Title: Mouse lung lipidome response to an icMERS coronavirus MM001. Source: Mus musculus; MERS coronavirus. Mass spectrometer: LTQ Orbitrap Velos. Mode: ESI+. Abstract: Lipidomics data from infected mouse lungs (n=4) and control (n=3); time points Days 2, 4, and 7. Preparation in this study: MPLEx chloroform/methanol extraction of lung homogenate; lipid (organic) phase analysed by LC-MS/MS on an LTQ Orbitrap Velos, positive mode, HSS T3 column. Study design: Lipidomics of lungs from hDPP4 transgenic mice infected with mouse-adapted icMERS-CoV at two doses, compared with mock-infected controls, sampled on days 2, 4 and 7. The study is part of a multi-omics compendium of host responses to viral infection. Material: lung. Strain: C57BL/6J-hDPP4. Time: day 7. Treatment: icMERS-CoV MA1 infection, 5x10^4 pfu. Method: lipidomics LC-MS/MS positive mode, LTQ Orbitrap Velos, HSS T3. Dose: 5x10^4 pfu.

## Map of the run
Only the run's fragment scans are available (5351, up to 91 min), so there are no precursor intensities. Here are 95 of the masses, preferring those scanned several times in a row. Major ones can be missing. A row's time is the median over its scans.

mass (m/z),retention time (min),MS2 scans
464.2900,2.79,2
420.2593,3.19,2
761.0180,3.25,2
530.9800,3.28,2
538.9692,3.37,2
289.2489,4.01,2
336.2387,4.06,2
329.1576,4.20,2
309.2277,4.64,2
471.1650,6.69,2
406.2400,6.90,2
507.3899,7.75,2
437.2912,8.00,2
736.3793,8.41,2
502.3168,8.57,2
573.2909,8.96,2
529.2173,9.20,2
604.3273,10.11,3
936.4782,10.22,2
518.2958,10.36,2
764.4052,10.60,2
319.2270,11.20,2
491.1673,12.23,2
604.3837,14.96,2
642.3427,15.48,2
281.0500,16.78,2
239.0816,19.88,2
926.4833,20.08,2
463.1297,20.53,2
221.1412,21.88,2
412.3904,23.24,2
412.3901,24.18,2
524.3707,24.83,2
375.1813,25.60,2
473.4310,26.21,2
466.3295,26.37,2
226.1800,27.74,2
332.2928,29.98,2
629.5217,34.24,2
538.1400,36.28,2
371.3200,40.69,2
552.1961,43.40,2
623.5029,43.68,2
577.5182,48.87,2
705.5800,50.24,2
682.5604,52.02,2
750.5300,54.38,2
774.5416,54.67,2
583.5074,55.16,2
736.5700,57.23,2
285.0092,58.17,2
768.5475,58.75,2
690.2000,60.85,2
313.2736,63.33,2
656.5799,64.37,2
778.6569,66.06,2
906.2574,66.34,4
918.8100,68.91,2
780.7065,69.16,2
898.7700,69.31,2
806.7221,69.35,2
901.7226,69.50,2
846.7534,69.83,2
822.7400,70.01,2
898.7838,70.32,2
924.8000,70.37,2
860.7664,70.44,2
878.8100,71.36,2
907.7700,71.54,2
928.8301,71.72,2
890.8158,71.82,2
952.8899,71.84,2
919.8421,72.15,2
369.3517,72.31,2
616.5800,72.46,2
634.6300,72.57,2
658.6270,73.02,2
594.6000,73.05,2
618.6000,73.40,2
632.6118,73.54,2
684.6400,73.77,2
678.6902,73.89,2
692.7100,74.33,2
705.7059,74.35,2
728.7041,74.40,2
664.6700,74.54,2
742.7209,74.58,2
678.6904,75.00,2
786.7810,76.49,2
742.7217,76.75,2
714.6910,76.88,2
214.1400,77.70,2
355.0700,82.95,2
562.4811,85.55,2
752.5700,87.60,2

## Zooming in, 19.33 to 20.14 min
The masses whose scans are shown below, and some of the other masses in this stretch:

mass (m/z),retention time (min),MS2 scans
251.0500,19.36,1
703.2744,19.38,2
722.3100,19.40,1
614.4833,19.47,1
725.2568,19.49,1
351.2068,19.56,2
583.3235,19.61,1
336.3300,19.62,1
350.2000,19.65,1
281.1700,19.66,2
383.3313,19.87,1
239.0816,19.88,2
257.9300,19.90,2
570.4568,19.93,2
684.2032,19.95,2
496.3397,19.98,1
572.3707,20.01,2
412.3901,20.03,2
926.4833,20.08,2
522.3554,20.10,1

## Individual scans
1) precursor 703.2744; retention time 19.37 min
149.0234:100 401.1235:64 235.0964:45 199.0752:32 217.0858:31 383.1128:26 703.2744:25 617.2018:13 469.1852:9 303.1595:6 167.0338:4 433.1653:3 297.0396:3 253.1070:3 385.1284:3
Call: Tentative formulas, best first: C39H43O12+, score 0.16. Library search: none.

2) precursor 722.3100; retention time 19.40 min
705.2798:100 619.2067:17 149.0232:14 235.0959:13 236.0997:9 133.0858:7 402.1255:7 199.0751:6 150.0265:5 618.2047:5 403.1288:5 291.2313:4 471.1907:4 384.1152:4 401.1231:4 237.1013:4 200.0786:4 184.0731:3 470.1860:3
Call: Tentative formulas, best first: C35H46F2N3O11+, score 0.09; C38H45FN3O10+, score 0.09. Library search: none.

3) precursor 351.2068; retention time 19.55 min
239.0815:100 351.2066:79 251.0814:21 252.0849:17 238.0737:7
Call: C22H27N2O2+; most likely C22H26N2O2 as [M+H]+. No structure assigned. Confidence 0.96. Class: Anthracenes.
Assigned peaks:
  351.2066 C22H27N2O2+ (precursor)
  251.0814 C15H11N2O2+
  239.0815 C14H11N2O2+
Possible structures for C22H26N2O2 [M+H]+ (probability):
  1-amino-4-(octylamino)anthracene-9,10-dione, CCCCCCCCNc1ccc(N)c2c1C(=O)c1ccccc1C2=O (0.13)
  CCCCC(CC)CNc1ccc(N)c2c1C(=O)c1ccccc1C2=O (in silico) (0.03)
  something else (0.84)

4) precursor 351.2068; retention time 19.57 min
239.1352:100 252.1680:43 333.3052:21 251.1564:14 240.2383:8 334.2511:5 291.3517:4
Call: The ion is C22H27N2O2+. A better scan would help confirm this.

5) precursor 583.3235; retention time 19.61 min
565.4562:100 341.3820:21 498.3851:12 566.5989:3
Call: Ion formula probably C27H52O11P+. A better scan would help confirm this. Much of the strong signal is not assigned to this ion.

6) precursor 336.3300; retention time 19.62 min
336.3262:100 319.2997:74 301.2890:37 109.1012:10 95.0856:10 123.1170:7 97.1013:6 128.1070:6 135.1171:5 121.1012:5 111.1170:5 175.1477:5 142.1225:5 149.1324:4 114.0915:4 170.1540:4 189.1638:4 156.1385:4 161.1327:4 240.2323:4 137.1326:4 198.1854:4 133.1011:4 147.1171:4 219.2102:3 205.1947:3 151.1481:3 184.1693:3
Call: Fragments with one fitting formula: 135.1171 C10H15+, 123.1170 C9H15+, 121.1012 C9H13+, 111.1170 C8H15+, 109.1012 C8H13+, 97.1013 C7H13+, 95.0856 C7H11+. Formula: undetermined. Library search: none.

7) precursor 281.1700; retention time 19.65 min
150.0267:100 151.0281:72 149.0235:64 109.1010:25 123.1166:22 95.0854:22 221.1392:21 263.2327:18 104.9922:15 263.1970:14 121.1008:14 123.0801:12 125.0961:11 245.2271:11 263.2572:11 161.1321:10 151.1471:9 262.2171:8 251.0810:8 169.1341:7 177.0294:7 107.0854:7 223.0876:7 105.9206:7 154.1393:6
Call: Fragments with one fitting formula: 169.1341 C9H17N2O+, 109.1010 C8H13+, 107.0854 C8H11+, 95.0854 C7H11+. Formula: undetermined. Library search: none.

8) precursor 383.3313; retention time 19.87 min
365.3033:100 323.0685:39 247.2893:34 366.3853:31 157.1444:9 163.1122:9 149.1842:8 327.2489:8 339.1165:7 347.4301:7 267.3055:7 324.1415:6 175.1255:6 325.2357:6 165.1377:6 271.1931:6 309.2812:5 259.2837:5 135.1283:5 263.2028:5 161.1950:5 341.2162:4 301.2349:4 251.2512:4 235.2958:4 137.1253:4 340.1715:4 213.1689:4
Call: Fragments with one fitting formula: 163.1122 C11H15O+, 157.1444 C7H17N4+. Formula: undetermined. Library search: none.

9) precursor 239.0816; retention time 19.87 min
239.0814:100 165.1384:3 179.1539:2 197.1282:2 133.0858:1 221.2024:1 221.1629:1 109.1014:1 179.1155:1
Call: Fragments with one fitting formula: 109.1014 C8H13+. Formula: undetermined. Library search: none.

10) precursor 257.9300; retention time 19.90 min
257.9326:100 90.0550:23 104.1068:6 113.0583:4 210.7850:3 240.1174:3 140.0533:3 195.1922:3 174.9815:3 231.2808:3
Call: Formula: undetermined. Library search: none.

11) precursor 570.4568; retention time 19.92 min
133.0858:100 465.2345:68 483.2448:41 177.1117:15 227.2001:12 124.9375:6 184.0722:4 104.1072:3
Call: C29H64NO9+; most likely C29H60O9 as [M+NH4]+. No structure assigned. Confidence 0.84. Class: Organooxygen compounds.
Assigned peaks:
  227.2001 C14H27O2+
  177.1117 C8H17O4+
  133.0858 C6H13O3+
Possible structures for C29H60O9 [M+NH4]+ (probability):
  CCCCCCCCCCCCCOCCOCCOCCOCCOCCOCCOCCOCCO (0.43)
  CCCCCCCCCCCC(C)OCCOCCOCCOCCOCCOCCOCCOCCO (0.15)
  CC(C)CCCCCCCCCCOCCOCCOCCOCCOCCOCCOCCOCCO (0.05)
  something else (0.37)

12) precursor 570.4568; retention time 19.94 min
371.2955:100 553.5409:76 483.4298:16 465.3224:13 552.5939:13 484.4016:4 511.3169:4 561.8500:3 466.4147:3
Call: Ion formula probably C29H64NO9+. A better scan would help confirm this. Much of the strong signal is not assigned to this ion.

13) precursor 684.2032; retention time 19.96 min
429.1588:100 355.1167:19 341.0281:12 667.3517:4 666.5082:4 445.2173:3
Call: Likely siloxane background ion. A better scan would help confirm this. Confidence 0.93.

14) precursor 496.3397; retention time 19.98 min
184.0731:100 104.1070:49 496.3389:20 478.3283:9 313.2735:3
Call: lysophosphatidylcholine; LPC 16:0; C24H50NO7P; [M+H]+. Branching and the place of the chain on the backbone are not determined.
Assigned peaks:
  496.3389 C24H51NO7P+ (precursor)
  478.3283 C24H49NO6P+
  184.0731 C5H15NO4P+
  104.1070 C5H14NO+

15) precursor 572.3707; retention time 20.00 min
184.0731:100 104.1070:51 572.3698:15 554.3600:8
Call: [M+H]+ of LPC 22:4, C30H54NO7P (rule-based lipid annotation).
Assigned peaks:
  572.3698 C30H55NO7P+ (precursor)
  554.3600 C30H53NO6P+
  184.0731 C5H15NO4P+
  104.1070 C5H14NO+

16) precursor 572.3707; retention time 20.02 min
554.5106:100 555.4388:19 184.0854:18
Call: The ion is C30H55NO7P+. A better scan would help confirm this. Much of the strong signal is not assigned to this ion.

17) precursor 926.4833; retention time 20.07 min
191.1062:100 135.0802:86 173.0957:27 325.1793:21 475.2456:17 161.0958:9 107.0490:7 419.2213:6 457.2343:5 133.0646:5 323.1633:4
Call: Tentatively CC(C)(c1ccc(OCC(O)COc2ccc(C(C)(C)c3ccc(OCC4CO4)cc3)cc2)cc1)c1ccc(OCC(O)COc2ccc(C(C)(C)c3ccc(OCC4CO4)cc3)cc2)cc1 or a related isomer (C57H64O10, [M+NH4]+). Confidence 0.52. Class: Benzene and substituted derivatives.
Assigned peaks:
  475.2456 C30H35O5+
  457.2343 C30H33O4+
  419.2213 C27H31O4+
  325.1793 C21H25O3+
  323.1633 C21H23O3+
  191.1062 C12H15O2+
  173.0957 C12H13O+
  161.0958 C11H13O+
  135.0802 C9H11O+
  133.0646 C9H9O+
  107.0490 C7H7O+
Possible structures for C57H64O10 [M+NH4]+ (probability):
  CC(C)(c1ccc(OCC(O)COc2ccc(C(C)(C)c3ccc(OCC4CO4)cc3)cc2)cc1)c1ccc(OCC(O)COc2ccc(C(C)(C)c3ccc(OCC4CO4)cc3)cc2)cc1 (0.38)
  something else (0.62)

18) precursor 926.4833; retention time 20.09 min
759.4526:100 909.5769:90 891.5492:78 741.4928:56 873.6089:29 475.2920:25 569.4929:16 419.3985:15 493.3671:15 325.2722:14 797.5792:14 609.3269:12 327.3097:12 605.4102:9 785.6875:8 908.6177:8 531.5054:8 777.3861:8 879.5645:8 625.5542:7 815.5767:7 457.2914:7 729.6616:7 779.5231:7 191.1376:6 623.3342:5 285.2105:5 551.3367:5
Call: The ion is C57H68NO10+. A better scan would help confirm this. Much of the strong signal is not assigned to this ion.

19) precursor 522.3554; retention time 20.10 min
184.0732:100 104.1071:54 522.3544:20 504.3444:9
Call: Lipid: LPC 18:1 (C26H52NO7P, [M+H]+).
Assigned peaks:
  522.3544 C26H53NO7P+ (precursor)
  504.3444 C26H51NO6P+
  184.0732 C5H15NO4P+
  104.1071 C5H14NO+

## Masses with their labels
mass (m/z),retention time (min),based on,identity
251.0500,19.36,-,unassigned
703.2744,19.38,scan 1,unassigned
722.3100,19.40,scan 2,unassigned
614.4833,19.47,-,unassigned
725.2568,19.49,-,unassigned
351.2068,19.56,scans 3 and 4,probably C22H26N2O2 [M+H]+
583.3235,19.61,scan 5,tentatively C27H52O11P+ (the spectrum may be mixed)
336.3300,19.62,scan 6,unassigned
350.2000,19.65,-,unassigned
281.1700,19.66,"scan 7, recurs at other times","unassigned (perhaps background, or a peak's tail)"
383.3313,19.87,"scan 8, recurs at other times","unassigned (perhaps background, or a peak's tail)"
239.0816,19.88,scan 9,unassigned
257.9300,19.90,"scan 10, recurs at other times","unassigned (perhaps background, or a peak's tail)"
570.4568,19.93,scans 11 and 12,probably C29H60O9 [M+NH4]+
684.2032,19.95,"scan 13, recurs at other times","probably a siloxane background ion (perhaps background, or a peak's tail)"
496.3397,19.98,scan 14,"LPC 16:0, C24H50NO7P [M+H]+"
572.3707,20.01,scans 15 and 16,"LPC 22:4, C30H54NO7P [M+H]+"
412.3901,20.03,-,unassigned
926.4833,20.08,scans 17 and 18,"tentatively CC(C)(c1ccc(OCC(O)COc2ccc(C(C)(C)c3ccc(OCC4CO4)cc3)cc2)cc1)c1ccc(OCC(O)COc2ccc(C(C)(C)c3ccc(OCC4CO4)cc3)cc2)cc1 or an isomer, C57H64O10 [M+NH4]+, usually a lab contaminant"
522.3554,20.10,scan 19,"LPC 18:1, C26H52NO7P [M+H]+"